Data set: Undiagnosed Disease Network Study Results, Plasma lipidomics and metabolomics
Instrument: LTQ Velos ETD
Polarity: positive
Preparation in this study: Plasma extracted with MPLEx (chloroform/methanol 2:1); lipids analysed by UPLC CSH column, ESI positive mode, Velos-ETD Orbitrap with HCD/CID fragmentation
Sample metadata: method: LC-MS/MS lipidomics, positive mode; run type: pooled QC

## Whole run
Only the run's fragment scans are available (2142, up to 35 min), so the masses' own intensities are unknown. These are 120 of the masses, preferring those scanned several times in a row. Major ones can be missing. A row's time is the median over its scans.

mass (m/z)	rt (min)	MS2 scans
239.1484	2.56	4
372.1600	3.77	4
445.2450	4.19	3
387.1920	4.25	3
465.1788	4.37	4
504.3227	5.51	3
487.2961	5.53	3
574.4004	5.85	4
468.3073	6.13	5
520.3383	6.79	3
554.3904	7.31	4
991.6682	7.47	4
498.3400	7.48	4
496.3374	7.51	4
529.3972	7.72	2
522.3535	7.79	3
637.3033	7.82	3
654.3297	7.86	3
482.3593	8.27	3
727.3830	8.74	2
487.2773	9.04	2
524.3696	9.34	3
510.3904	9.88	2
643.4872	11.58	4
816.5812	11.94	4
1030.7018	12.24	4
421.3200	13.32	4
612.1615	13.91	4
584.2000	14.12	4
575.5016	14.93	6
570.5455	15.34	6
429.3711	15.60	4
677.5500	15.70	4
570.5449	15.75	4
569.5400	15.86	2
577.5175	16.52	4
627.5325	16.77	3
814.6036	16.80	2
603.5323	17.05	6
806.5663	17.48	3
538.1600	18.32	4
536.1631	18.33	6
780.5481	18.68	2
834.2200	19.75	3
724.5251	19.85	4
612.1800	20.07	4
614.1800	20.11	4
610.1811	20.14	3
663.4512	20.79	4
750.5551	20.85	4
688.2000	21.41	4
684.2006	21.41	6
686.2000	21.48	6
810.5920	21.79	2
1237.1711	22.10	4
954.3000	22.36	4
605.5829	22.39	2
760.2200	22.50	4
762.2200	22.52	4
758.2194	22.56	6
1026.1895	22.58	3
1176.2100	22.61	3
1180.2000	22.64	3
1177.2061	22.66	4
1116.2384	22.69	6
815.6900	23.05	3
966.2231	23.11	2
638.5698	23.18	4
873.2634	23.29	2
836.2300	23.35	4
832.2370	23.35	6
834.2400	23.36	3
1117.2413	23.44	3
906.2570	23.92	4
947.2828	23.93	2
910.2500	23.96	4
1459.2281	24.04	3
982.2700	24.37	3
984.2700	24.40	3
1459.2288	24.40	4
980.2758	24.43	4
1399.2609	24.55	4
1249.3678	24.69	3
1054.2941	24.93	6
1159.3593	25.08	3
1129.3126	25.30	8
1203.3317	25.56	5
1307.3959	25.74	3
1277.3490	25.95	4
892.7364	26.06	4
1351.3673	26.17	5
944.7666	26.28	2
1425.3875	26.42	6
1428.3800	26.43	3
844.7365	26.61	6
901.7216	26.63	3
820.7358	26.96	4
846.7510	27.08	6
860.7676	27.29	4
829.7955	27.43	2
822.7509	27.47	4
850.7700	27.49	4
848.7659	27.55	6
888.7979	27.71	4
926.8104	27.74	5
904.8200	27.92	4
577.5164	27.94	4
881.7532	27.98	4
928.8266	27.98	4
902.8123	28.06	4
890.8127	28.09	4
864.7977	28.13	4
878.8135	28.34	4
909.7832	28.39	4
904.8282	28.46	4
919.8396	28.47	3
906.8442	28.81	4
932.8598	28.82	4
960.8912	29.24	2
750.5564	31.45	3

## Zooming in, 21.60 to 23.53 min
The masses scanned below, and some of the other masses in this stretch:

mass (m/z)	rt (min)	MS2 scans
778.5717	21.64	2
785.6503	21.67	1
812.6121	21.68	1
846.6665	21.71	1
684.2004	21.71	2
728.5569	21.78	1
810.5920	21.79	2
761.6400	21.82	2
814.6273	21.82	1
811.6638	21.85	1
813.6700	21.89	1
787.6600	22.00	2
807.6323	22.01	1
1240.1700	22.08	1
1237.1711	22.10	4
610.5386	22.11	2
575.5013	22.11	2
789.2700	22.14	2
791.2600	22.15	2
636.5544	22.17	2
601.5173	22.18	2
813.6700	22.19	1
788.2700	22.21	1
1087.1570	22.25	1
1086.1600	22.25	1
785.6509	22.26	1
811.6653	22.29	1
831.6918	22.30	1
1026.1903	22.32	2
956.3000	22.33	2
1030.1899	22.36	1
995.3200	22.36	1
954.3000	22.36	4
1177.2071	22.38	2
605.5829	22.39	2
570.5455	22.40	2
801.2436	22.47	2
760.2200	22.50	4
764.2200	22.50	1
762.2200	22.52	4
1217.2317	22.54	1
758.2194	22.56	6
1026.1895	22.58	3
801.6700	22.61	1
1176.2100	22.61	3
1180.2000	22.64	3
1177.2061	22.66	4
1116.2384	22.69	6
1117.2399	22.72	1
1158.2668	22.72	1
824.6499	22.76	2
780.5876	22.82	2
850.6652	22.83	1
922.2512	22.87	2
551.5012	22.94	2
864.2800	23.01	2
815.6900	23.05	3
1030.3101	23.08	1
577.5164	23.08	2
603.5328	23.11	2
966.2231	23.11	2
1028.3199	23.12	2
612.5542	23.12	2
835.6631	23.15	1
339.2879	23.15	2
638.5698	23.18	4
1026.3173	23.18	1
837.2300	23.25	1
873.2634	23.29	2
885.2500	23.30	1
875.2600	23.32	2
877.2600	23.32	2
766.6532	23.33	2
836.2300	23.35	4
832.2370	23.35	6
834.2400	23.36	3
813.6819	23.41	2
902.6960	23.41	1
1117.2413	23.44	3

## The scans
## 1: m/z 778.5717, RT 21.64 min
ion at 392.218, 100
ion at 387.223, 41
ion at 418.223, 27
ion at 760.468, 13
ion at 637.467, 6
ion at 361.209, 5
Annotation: The ion is C45H81NO7P+. A better scan would help confirm this. (p = 0.98).
Assigned peaks: 392.218 C18H35NO6P+

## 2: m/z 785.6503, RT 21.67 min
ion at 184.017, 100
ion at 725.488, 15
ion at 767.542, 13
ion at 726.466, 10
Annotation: Ion formula probably C45H90N2O6P+. A better scan would help confirm this.

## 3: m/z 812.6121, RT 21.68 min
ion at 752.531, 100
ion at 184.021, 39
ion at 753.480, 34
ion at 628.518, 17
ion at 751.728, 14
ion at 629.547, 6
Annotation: Ion formula probably C46H87NO8P+. A better scan would help confirm this. (p = 0.73).
Assigned peaks: 752.531 C43H77O8P+• | 629.547 C41H73O4+

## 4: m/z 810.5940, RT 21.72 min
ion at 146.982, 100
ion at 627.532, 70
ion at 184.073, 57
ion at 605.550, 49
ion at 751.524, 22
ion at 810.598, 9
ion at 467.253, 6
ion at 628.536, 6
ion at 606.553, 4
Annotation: The ion is C44H86NNaO8P+. A better scan would help confirm this. (p = 0.93).
Assigned peaks: 810.598 C44H86NNaO8P+ precursor | 751.524 C41H77NaO8P+ loss of C3H9N | 467.253 C23H41NaO6P+ | 146.982 C2H5NaO4P+

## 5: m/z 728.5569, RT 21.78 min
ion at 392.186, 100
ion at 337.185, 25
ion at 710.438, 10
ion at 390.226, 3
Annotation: Ion formula probably C41H79NO7P+. A better scan would help confirm this.

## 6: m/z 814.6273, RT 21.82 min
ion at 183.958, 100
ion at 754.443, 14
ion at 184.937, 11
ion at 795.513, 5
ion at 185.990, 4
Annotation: Ion formula probably C46H89NO8P+. A better scan would help confirm this. Much of the strong signal is not assigned to this ion.

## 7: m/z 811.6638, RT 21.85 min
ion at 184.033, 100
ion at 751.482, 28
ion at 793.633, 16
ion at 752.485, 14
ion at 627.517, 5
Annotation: The ion is C47H92N2O6P+. A better scan would help confirm this.

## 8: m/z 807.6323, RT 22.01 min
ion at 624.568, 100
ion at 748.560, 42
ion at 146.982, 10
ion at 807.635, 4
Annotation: A weak lead: SM 40:2;O2, C45H89N2O6P, [M+Na]+. (p = 0.51).
Assigned peaks: 807.635 C45H89N2NaO6P+ precursor | 748.560 C42H80NNaO6P+ loss of C3H9N | 146.982 C2H5NaO4P+

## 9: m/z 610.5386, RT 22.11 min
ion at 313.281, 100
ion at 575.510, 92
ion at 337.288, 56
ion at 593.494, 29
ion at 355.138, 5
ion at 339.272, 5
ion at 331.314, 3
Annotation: Ion formula probably C37H72NO5+. Much of the strong signal is not assigned to this ion.

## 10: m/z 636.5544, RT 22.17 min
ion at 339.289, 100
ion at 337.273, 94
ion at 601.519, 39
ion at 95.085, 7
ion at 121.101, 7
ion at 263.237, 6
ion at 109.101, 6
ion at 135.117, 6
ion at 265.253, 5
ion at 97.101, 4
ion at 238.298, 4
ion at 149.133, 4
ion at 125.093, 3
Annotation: Fragments are those of a diacylglycerol. Mass fits DG 18:1_18:2, C39H70O5, as [M+NH4]+.
Assigned peaks: 601.519 C39H69O4+ loss of H2O + NH3 | 339.289 C21H39O3+ | 337.273 C21H37O3+ | 265.253 C18H33O+ | 263.237 C18H31O+ | 135.117 C10H15+ | 121.101 C9H13+ | 109.101 C8H13+ | 97.101 C7H13+ | 95.085 C7H11+

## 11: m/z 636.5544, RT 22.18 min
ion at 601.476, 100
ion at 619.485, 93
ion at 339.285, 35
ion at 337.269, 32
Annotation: Ion formula probably C39H74NO5+. Much of the strong signal is not assigned to this ion.

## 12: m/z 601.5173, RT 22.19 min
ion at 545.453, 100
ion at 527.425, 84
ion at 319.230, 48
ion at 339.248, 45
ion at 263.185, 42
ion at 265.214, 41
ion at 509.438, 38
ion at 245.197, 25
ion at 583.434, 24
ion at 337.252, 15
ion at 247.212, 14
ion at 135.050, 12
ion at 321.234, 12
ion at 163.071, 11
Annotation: Elutes with scan 10, and the two masses fit one molecule, C39H70O5, as [M+NH4]+ there and [M+H-H2O]+ here. That would make the ion C39H69O4+.

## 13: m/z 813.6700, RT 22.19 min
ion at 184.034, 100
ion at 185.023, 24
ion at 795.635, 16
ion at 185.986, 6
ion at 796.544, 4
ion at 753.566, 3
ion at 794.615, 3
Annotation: Ion formula probably C47H92N2O6P+. What was isolated is the M+2 isotope of that ion.

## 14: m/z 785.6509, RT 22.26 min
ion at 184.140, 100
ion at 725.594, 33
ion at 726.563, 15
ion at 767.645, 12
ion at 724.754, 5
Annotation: Ion formula probably C45H90N2O6P+. Much of the strong signal is not assigned to this ion.

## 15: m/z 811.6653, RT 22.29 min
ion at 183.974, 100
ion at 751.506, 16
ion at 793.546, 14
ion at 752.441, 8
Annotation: Ion formula probably C47H92N2O6P+. A better scan would help confirm this.

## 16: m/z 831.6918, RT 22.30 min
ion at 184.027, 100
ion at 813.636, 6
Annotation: Likely formula C47H95N2O7P ([M+H]+, ion C47H96N2O7P+). A better scan would help confirm this. (p = 0.79)

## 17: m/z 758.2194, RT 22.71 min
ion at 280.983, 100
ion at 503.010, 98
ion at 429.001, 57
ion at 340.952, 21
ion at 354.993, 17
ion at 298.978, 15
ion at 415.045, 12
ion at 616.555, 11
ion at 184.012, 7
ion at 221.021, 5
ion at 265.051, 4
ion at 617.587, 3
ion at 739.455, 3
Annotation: Likely siloxane background ion. A better scan would help confirm this. (p = 0.93)

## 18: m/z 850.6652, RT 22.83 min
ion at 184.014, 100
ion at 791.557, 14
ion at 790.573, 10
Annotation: A weak lead: PC 42:3, C50H94NO8P, [M+H-H2O]+. A better scan would help confirm this. (p = 0.66)

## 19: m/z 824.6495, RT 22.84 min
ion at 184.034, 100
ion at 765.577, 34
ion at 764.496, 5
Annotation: Ion formula probably C48H91NO7P+. A better scan would help confirm this.

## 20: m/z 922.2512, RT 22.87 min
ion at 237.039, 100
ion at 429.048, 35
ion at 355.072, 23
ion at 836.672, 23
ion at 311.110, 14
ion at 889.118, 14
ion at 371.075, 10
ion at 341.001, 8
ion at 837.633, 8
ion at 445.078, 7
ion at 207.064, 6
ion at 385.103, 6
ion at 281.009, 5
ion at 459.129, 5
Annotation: Likely siloxane background ion. A better scan would help confirm this. (p = 0.93)

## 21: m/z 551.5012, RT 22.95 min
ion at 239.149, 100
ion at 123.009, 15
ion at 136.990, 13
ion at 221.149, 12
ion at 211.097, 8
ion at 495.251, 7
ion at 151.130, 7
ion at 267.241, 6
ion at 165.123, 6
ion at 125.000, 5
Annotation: The ion is C35H67O4+. A better scan would help confirm this.

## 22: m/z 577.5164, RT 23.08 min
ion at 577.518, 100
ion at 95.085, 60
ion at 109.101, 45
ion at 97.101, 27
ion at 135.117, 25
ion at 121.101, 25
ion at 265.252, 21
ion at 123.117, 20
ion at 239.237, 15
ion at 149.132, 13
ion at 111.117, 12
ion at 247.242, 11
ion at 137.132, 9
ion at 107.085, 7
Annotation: The ion is C37H69O4+. (p = 1.00). Likely class: Glycerolipids.
Assigned peaks: 577.518 C37H69O4+ precursor | 265.252 C18H33O+ | 247.242 C18H31+ | 239.237 C16H31O+ | 149.132 C11H17+ | 137.132 C10H17+ | 135.117 C10H15+ | 123.117 C9H15+ | 121.101 C9H13+ | 111.117 C8H15+ | 109.101 C8H13+ | 107.085 C8H11+ | 97.101 C7H13+ | 95.085 C7H11+

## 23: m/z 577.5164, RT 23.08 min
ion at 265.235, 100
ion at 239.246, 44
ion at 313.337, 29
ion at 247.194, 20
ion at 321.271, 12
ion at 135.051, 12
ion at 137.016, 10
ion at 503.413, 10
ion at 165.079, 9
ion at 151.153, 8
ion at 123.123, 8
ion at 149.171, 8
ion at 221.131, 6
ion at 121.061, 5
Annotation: The ion is C37H69O4+. A better scan would help confirm this. Much of the strong signal is not assigned to this ion.

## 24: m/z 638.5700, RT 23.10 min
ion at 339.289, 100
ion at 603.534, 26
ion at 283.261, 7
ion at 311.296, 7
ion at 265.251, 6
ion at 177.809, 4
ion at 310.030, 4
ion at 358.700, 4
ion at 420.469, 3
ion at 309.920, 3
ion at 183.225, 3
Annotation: [M+NH4]+ of DG 18:1_18:1, C39H72O5 (rule-based lipid annotation).
Assigned peaks: 603.534 C39H71O4+ loss of H2O + NH3 | 339.289 C21H39O3+ | 283.261 C18H35O2+ | 265.251 C18H33O+

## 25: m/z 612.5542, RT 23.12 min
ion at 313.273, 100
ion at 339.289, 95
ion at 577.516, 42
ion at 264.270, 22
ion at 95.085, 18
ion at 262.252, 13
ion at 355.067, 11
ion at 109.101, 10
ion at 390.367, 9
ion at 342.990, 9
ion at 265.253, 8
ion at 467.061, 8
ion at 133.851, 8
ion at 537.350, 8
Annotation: Level 3: DG 16:0_18:1 | C37H70O5 | [M+NH4]+. Chain lengths come from the fragments; sn-positions and double-bond positions are open.
Assigned peaks: 577.516 C37H69O4+ loss of H2O + NH3 | 339.289 C21H39O3+ | 313.273 C19H37O3+ | 265.253 C18H33O+ | 262.252 C18H32N+ | 109.101 C8H13+ | 95.085 C7H11+

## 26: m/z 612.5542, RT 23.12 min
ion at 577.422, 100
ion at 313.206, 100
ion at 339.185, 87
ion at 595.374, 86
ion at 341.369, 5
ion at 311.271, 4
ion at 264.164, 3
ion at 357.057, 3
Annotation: Ion formula probably C37H74NO5+. A better scan would help confirm this. Much of the strong signal is not assigned to this ion.

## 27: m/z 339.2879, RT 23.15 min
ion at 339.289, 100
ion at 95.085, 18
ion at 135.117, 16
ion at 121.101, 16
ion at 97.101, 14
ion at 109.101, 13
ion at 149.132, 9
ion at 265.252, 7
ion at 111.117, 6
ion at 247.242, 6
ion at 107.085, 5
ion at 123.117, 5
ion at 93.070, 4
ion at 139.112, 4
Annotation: The ion is C21H39O3+. (p = 1.00).
Assigned peaks: 339.289 C21H39O3+ precursor | 265.252 C18H33O+ loss of C3H6O2 | 247.242 C18H31+ loss of C3H8O3 | 149.132 C11H17+ | 139.112 C9H15O+ | 135.117 C10H15+ | 123.117 C9H15+ | 121.101 C9H13+ | 111.117 C8H15+ | 109.101 C8H13+ | 107.085 C8H11+ | 97.101 C7H13+ | 95.085 C7H11+ | 93.070 C7H9+

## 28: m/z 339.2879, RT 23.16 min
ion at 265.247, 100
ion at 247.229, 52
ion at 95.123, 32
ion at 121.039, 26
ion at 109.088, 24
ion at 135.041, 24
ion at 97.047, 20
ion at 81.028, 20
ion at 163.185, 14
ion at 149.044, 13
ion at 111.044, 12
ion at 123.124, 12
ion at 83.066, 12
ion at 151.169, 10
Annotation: The ion is C21H39O3+. A better scan would help confirm this. Much of the strong signal is not assigned to this ion.

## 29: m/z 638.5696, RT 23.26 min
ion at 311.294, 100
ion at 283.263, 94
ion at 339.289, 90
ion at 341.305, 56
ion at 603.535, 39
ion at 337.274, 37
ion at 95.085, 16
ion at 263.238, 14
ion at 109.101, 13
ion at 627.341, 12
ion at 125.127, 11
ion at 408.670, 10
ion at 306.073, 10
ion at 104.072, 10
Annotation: Level 3: DG 36:2 | C39H72O5 | [M+NH4]+. Only the total of carbons and double bonds is known.
Assigned peaks: 603.535 C39H71O4+ loss of H2O + NH3 | 341.305 C21H41O3+ | 339.289 C21H39O3+ | 337.274 C21H37O3+ | 311.294 C20H39O2+ | 283.263 C18H35O2+ | 109.101 C8H13+ | 95.085 C7H11+

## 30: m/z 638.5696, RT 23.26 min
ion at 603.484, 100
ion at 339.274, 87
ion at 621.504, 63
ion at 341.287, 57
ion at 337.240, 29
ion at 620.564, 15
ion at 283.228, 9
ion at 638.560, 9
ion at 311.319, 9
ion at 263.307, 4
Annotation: Ion formula probably C39H76NO5+. A better scan would help confirm this. Much of the strong signal is not assigned to this ion.

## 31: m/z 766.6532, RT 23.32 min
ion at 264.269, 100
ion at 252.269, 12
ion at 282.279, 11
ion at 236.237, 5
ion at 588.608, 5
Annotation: Likely formula C46H89NO8 ([M+H-H2O]+, ion C46H88NO7+). (p = 0.99).
Assigned peaks: 588.608 C40H78NO+ | 282.279 C18H36NO+ | 264.269 C18H34N+ | 252.269 C17H34N+ | 236.237 C16H30N+

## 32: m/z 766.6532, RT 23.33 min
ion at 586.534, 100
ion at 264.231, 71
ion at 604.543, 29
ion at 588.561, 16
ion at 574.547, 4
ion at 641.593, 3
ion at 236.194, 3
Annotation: Likely the lipid HexCer 40:1;O2 (C46H89NO8, [M+H-H2O]+). A better scan would help confirm this. (p = 0.74).
Assigned peaks: 604.543 C39H72O4+• | 588.561 C43H72+• | 586.534 C39H70O3+• | 264.231 C17H30NO+

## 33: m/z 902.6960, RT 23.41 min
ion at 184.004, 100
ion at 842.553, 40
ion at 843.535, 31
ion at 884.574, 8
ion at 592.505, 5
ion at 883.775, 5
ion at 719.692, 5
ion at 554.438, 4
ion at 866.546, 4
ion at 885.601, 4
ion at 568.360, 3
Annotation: Ion formula probably C54H97NO7P+. A better scan would help confirm this.

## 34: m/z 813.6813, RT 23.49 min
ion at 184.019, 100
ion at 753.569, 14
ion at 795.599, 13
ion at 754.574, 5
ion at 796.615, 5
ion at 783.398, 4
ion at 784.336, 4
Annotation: Ion formula probably C47H94N2O6P+. A better scan would help confirm this.

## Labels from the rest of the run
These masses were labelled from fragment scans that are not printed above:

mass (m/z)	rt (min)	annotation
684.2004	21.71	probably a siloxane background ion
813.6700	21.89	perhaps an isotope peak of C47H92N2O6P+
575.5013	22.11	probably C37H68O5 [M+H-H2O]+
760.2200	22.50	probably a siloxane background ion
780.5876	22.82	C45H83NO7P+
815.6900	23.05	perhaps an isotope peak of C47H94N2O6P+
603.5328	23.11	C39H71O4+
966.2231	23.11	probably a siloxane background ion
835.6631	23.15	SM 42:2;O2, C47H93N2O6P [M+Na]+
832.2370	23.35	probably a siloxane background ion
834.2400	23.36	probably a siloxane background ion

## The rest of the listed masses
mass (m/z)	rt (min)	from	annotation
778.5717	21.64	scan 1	probably C45H81NO7P+
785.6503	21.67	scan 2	tentatively C45H90N2O6P+
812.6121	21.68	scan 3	tentatively C46H87NO8P+
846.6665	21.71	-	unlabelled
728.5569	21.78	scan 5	tentatively C41H79NO7P+
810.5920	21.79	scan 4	probably C44H86NNaO8P+
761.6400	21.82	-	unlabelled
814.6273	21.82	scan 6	tentatively C46H89NO8P+ (the spectrum may be mixed)
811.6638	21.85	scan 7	probably C47H92N2O6P+
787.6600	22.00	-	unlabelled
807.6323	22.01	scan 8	tentatively SM 40:2;O2, C45H89N2O6P [M+Na]+
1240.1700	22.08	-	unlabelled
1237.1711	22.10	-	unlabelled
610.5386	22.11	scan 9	tentatively C37H72NO5+ (the spectrum may be mixed)
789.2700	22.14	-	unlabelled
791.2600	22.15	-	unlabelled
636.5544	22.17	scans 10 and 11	DG 18:1_18:2, C39H70O5 [M+NH4]+
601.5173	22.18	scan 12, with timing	probably [M+H-H2O]+ of the molecule that gives 636.5544 (DG 18:1_18:2)
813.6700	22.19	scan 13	perhaps an isotope peak of C47H92N2O6P+
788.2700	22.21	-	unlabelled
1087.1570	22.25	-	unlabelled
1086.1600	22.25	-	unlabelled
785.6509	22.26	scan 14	tentatively C45H90N2O6P+ (the spectrum may be mixed)
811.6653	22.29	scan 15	tentatively C47H92N2O6P+
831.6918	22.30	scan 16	probably C47H95N2O7P [M+H]+
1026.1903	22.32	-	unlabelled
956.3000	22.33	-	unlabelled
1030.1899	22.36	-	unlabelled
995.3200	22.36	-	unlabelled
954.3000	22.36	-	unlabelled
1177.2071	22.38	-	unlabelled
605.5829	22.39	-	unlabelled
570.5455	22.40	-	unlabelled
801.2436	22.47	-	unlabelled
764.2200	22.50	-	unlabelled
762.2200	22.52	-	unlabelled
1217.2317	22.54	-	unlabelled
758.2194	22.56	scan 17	probably a siloxane background ion
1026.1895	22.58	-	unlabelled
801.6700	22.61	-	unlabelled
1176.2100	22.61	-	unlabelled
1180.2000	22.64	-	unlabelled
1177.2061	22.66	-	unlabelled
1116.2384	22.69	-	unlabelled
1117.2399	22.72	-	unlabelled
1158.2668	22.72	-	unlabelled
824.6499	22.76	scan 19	tentatively C48H91NO7P+
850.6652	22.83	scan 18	tentatively PC 42:3, C50H94NO8P [M+H-H2O]+
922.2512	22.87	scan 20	probably a siloxane background ion
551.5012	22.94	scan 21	probably C35H67O4+
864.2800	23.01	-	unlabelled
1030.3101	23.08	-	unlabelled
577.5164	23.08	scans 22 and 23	C37H69O4+
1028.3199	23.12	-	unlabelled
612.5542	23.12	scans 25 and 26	DG 16:0_18:1, C37H70O5 [M+NH4]+
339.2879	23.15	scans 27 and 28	C21H39O3+
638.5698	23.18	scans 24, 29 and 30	DG 18:1_18:1, C39H72O5 [M+NH4]+
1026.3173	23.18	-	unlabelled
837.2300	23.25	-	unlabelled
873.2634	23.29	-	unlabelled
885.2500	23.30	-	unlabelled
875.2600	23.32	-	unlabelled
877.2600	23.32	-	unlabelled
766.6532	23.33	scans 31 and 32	likely HexCer 40:1;O2, C46H89NO8 [M+H-H2O]+
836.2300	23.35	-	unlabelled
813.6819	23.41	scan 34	tentatively C47H94N2O6P+
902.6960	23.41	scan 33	tentatively C54H97NO7P+
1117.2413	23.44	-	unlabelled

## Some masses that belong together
- At 22.17 min, 2 masses probably come from one molecule, DG 18:1_18:2 (C39H70O5): 636.5544 [M+NH4]+ and 601.5173 [M+H-H2O]+.